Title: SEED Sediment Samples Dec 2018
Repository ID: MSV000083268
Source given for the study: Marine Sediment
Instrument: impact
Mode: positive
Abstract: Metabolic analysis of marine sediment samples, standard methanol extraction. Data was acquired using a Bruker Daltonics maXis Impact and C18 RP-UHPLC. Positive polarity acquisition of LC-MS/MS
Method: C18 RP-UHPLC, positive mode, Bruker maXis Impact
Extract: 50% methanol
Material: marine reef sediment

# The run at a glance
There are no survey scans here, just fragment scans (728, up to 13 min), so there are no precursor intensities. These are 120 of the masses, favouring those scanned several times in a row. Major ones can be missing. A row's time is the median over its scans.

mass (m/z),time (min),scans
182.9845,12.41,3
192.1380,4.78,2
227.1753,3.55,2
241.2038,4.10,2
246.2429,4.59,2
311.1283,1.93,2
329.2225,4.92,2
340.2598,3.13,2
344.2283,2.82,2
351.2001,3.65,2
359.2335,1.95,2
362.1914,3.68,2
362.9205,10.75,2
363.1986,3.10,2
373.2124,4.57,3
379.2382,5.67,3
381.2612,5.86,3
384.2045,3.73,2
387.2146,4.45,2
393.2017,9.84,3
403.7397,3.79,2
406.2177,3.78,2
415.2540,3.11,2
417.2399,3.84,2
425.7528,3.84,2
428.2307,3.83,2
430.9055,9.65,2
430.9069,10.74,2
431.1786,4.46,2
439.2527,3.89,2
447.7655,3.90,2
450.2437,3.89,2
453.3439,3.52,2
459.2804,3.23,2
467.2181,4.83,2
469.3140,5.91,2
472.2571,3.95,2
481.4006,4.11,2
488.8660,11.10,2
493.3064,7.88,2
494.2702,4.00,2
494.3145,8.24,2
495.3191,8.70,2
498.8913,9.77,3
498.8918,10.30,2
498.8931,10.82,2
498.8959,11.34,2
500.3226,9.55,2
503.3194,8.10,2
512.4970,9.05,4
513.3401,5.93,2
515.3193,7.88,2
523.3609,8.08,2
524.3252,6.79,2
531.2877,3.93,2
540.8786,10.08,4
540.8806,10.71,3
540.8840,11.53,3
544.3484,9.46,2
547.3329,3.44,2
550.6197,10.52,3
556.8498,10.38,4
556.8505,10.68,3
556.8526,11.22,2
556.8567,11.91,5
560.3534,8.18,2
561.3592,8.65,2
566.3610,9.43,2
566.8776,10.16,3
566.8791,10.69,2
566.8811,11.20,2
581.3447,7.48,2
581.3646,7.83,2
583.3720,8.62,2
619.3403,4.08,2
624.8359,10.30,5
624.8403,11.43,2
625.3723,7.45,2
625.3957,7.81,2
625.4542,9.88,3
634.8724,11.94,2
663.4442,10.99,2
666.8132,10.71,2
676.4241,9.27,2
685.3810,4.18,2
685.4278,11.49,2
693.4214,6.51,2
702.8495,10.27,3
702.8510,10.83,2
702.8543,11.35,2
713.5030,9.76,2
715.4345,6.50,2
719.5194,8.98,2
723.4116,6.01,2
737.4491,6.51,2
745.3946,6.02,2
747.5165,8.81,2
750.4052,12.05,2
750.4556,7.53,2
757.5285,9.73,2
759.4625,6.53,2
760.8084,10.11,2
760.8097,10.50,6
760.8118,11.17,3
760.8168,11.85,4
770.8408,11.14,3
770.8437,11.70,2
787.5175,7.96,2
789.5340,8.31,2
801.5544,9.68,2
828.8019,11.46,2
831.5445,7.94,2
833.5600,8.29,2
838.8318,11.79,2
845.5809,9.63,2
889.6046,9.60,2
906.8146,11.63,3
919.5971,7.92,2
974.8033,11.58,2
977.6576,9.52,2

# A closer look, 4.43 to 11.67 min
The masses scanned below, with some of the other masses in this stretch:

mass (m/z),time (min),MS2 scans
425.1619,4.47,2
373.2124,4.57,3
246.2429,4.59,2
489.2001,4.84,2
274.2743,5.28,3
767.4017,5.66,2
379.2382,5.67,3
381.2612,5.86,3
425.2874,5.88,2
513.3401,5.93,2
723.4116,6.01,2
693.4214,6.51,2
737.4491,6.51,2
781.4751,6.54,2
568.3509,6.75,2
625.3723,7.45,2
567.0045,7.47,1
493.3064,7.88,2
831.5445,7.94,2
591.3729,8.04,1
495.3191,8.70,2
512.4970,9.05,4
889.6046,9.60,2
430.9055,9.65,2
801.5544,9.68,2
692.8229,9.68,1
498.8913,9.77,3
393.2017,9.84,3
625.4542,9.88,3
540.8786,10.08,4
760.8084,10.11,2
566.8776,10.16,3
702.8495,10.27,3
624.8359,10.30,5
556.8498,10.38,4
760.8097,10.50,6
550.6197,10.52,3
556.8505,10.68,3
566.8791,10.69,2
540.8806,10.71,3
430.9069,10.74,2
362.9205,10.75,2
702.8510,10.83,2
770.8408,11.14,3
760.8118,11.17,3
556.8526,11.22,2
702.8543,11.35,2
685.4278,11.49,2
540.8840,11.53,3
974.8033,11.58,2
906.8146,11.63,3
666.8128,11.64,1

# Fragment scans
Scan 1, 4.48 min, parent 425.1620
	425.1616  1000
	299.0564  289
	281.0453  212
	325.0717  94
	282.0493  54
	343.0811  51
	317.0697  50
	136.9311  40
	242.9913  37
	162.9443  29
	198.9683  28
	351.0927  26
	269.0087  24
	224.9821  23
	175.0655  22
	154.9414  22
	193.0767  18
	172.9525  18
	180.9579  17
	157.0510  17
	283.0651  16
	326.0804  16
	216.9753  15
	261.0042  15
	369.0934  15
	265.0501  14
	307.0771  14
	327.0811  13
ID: Likely metal adduct ion.

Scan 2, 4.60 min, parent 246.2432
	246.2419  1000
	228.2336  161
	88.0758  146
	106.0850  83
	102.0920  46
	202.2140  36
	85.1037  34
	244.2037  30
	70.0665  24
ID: Composition C14H32NO2+; not identified further. A better scan would help confirm this.

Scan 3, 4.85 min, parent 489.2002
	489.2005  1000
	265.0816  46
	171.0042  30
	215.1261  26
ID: Ion formula probably C26H30N2NaO6+. A better scan would help confirm this.
Peaks: m/z 265.0816 C12H13N2O5+; m/z 489.2005 C26H30N2NaO6+ precursor

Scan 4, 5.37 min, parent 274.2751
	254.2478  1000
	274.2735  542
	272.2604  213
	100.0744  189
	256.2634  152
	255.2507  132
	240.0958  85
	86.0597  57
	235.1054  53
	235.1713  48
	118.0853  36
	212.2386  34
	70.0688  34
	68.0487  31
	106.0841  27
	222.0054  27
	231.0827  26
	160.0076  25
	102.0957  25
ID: Ion formula probably C16H36NO2+. A better scan would help confirm this.

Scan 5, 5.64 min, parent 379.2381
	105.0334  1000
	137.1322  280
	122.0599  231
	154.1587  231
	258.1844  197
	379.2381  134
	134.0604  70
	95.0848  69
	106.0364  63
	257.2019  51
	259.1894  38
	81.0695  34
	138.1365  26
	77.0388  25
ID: Tentatively N-[(5-benzamido-1,3,3-trimethylcyclohexyl)methyl]benzamide, CC1(C)CC(NC(=O)c2ccccc2)CC(C)(CNC(=O)c2ccccc2)C1 (C24H30N2O2, [M+H]+). Class: Benzene and substituted derivatives.
Peaks: m/z 95.0848 C7H11+; m/z 105.0334 C7H5O+; m/z 122.0599 C7H8NO+; m/z 134.0604 C8H8NO+; m/z 137.1322 C10H17+; m/z 154.1587 C10H20N+; m/z 258.1844 C17H24NO+; m/z 379.2381 C24H31N2O2+ precursor
Candidates for C24H30N2O2 [M+H]+, with the chance of each: N-[(5-benzamido-1,3,3-trimethylcyclohexyl)methyl]benzamide, CC1(C)CC(NC(=O)c2ccccc2)CC(C)(CNC(=O)c2ccccc2)C1 (0.65); N-[4-(2-benzamidopropan-2-yl)-1-methylcyclohexyl]benzamide, CC1(NC(=O)c2ccccc2)CCC(C(C)(C)NC(=O)c2ccccc2)CC1 (0.04); other (0.31)

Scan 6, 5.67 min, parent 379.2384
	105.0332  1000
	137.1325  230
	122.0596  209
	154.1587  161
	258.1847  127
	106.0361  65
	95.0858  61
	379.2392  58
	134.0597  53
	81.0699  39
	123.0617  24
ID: Tentatively N-[(5-benzamido-1,3,3-trimethylcyclohexyl)methyl]benzamide, CC1(C)CC(NC(=O)c2ccccc2)CC(C)(CNC(=O)c2ccccc2)C1 (C24H30N2O2, [M+H]+). Class: Benzene and substituted derivatives.
Peaks: m/z 95.0858 C7H11+; m/z 105.0332 C7H5O+; m/z 122.0596 C7H8NO+; m/z 134.0597 C8H8NO+; m/z 137.1325 C10H17+; m/z 154.1587 C10H20N+; m/z 258.1847 C17H24NO+; m/z 379.2392 C24H31N2O2+ precursor
Candidates for C24H30N2O2 [M+H]+, with the chance of each: N-[(5-benzamido-1,3,3-trimethylcyclohexyl)methyl]benzamide, CC1(C)CC(NC(=O)c2ccccc2)CC(C)(CNC(=O)c2ccccc2)C1 (0.65); N-[4-(2-benzamidopropan-2-yl)-1-methylcyclohexyl]benzamide, CC1(NC(=O)c2ccccc2)CCC(C(C)(C)NC(=O)c2ccccc2)CC1 (0.04); other (0.31)

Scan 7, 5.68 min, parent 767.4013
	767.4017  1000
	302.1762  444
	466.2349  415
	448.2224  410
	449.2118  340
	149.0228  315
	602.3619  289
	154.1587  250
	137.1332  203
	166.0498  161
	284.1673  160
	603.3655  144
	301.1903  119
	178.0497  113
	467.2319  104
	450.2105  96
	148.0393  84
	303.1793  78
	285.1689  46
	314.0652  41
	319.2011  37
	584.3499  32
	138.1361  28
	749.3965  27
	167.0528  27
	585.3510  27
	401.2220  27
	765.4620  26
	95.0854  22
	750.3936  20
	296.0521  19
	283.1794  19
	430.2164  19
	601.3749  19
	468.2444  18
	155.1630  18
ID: Likely formula C44H54N4O8 ([M+H]+, ion C44H55N4O8+).
Peaks: m/z 95.0854 C7H11+; m/z 137.1332 C10H17+; m/z 148.0393 C8H6NO2+; m/z 149.0228 C8H5O3+; m/z 154.1587 C10H20N+; m/z 166.0498 C8H8NO3+; m/z 178.0497 C9H8NO3+; m/z 283.1794 C18H23N2O+; m/z 301.1903 C18H25N2O2+; m/z 314.0652 C16H12NO6+; m/z 319.2011 C18H27N2O3+; m/z 401.2220 C26H29N2O2+; m/z 448.2224 C26H30N3O4+; m/z 449.2118 C31H29O3+; m/z 467.2319 C30H31N2O3+; m/z 585.3510 C33H49N2O7+; m/z 602.3619 C41H48NO3+; m/z 767.4017 C44H55N4O8+ precursor

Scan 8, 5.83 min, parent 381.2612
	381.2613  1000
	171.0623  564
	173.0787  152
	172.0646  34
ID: Ion formula probably C20H38NaO5+.
Peaks: m/z 171.0623 C6H12NaO4+; m/z 173.0787 C6H14NaO4+; m/z 381.2613 C20H38NaO5+ precursor

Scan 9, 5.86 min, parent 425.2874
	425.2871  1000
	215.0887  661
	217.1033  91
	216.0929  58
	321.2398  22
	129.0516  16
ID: Likely formula C22H42O6 ([M+Na]+, ion C22H42NaO6+).
Peaks: m/z 215.0887 C8H16NaO5+; m/z 425.2871 C22H42NaO6+ precursor

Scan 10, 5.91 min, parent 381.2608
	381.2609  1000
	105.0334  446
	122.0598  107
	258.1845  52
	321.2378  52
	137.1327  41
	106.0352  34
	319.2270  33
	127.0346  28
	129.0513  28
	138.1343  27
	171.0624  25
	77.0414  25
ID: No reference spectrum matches. Ranked ion formulas (unconfirmed): C18H41N2O2S2+, score 0.12. Small ions: 137.1327 C10H17+, 122.0598 C7H8NO+.

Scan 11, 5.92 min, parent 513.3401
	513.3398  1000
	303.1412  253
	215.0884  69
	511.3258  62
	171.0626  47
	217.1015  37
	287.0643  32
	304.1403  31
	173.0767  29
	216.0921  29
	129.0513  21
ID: Likely formula C26H50O8 ([M+Na]+, ion C26H50NaO8+).
Peaks: m/z 129.0513 C4H10NaO3+; m/z 171.0626 C6H12NaO4+; m/z 215.0884 C8H16NaO5+; m/z 303.1412 C12H24NaO7+; m/z 513.3398 C26H50NaO8+ precursor

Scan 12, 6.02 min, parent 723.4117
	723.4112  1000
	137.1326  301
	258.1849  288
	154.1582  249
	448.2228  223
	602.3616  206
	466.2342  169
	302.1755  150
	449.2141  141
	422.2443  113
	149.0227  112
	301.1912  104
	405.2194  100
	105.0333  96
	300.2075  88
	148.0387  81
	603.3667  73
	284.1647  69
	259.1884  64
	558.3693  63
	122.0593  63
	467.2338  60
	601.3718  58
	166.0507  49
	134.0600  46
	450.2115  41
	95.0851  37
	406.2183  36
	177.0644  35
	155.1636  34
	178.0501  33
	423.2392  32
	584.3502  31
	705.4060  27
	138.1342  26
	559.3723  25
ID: Likely formula C43H54N4O6 ([M+H]+, ion C43H55N4O6+).
Peaks: m/z 95.0851 C7H11+; m/z 105.0333 C7H5O+; m/z 122.0593 C7H8NO+; m/z 134.0600 C8H8NO+; m/z 137.1326 C10H17+; m/z 148.0387 C8H6NO2+; m/z 149.0227 C8H5O3+; m/z 154.1582 C10H20N+; m/z 178.0501 C9H8NO3+; m/z 258.1849 C17H24NO+; m/z 284.1647 C18H22NO2+; m/z 300.2075 C18H26N3O+; m/z 301.1912 C18H25N2O2+; m/z 302.1755 C18H24NO3+; m/z 422.2443 C25H32N3O3+; m/z 423.2392 C24H31N4O3+; m/z 448.2228 C26H30N3O4+; m/z 467.2338 C30H31N2O3+; m/z 558.3693 C35H48N3O3+; m/z 601.3718 C36H49N4O4+; m/z 602.3616 C41H48NO3+; m/z 723.4112 C43H55N4O6+ precursor

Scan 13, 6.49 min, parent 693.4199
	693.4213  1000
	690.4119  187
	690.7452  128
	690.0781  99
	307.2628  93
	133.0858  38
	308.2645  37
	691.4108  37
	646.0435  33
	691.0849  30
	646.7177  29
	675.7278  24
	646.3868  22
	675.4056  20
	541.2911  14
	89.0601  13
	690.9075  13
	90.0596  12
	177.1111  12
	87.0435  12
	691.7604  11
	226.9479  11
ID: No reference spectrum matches. No confident formula. Small ions: 133.0858 C6H13O3+, 89.0601 C4H9O2+, 87.0435 C4H7O2+. Commonly read as 133.0858 (polyethylene glycol unit), though other structures fit.

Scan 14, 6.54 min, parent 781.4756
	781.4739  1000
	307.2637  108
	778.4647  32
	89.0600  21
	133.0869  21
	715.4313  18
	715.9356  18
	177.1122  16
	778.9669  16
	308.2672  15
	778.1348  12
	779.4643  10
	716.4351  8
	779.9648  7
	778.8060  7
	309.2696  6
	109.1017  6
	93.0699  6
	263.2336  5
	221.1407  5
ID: Ion formula probably C42H69O13+. A better scan would help confirm this.
Peaks: m/z 89.0600 C4H9O2+; m/z 93.0699 C7H9+; m/z 109.1017 C8H13+; m/z 177.1122 C8H17O4+; m/z 307.2637 C20H35O2+; m/z 781.4739 C42H69O13+ precursor

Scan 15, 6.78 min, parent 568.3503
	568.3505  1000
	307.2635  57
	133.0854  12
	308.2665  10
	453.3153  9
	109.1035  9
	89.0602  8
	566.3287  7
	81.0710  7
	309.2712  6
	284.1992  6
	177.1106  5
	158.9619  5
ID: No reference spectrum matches. No confident formula. Small ions: 133.0854 C6H13O3+, 89.0602 C4H9O2+. Commonly read as 133.0854 (polyethylene glycol unit), though other structures fit.

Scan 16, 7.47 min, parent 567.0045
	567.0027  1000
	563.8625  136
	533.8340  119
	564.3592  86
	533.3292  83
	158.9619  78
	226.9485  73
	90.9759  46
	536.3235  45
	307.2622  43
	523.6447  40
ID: Likely inorganic or metal-containing ion.

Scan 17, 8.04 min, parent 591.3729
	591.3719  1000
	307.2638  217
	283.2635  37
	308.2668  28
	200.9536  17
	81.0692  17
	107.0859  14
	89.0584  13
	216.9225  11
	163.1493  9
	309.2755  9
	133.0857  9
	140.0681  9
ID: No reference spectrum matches. No confident formula. Small ions: 107.0859 C8H11+, 81.0692 C6H9+.

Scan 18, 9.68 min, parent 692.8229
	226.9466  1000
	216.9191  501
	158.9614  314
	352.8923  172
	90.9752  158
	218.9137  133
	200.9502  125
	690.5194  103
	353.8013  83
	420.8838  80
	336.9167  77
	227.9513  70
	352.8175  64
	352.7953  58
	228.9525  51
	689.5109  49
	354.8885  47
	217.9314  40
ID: Likely inorganic or metal-containing ion.

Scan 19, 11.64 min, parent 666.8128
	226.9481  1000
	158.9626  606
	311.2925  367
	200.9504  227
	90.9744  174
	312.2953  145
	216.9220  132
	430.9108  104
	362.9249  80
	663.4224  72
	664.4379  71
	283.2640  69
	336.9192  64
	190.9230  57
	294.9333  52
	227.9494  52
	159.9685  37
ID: Likely inorganic or metal-containing ion.

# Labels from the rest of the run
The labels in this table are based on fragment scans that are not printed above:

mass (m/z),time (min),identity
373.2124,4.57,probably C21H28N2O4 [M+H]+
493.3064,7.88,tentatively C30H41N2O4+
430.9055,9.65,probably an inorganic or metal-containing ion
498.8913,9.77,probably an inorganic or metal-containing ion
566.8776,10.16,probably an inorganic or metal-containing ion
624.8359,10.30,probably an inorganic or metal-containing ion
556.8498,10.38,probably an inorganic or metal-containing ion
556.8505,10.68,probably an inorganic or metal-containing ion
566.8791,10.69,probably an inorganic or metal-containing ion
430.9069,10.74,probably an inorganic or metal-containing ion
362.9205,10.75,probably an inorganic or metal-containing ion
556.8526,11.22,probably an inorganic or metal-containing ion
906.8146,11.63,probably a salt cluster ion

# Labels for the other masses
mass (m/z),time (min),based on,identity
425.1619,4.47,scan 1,probably a metal adduct ion
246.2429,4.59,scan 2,probably C14H32NO2+
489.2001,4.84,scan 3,tentatively C26H30N2NaO6+
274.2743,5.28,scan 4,tentatively C16H36NO2+
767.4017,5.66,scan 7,probably C44H54N4O8 [M+H]+
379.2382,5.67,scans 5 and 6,"tentatively N-[(5-benzamido-1,3,3-trimethylcyclohexyl)methyl]benzamide, C24H30N2O2 [M+H]+, usually a lab contaminant"
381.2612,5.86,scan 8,tentatively C20H38NaO5+
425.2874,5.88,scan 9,probably C22H42O6 [M+Na]+
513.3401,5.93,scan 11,probably C26H50O8 [M+Na]+
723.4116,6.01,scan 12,probably C43H54N4O6 [M+H]+
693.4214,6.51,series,"probably an ethoxylated polymer, one of a series 44.026 Da apart in neutral mass"
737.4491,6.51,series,"probably an ethoxylated polymer, one of a series 44.026 Da apart in neutral mass"
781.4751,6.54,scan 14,"tentatively C42H69O13+, in a PEG-type series, so probably a contaminant"
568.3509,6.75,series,"probably an ethoxylated polymer, one of a series 44.026 Da apart in neutral mass"
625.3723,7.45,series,"probably an ethoxylated polymer, one of a series 44.026 Da apart in neutral mass"
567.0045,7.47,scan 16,probably an inorganic or metal-containing ion
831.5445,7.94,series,"probably an ethoxylated polymer, one of a series 44.026 Da apart in neutral mass"
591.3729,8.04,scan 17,unassigned
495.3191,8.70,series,"probably an ethoxylated polymer, one of a series 44.026 Da apart in neutral mass"
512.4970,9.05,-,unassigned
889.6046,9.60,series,"probably an ethoxylated polymer, one of a series 44.026 Da apart in neutral mass"
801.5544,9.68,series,"probably an ethoxylated polymer, one of a series 44.026 Da apart in neutral mass"
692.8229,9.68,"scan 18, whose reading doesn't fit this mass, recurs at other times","unassigned (perhaps background, or a peak's tail)"
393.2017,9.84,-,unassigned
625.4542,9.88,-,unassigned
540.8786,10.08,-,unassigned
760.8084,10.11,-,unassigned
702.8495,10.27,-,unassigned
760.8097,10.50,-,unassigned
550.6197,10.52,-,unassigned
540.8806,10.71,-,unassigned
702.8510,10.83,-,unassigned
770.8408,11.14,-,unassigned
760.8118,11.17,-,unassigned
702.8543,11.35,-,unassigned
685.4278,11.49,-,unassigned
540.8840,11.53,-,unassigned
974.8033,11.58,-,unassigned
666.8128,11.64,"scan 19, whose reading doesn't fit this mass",unassigned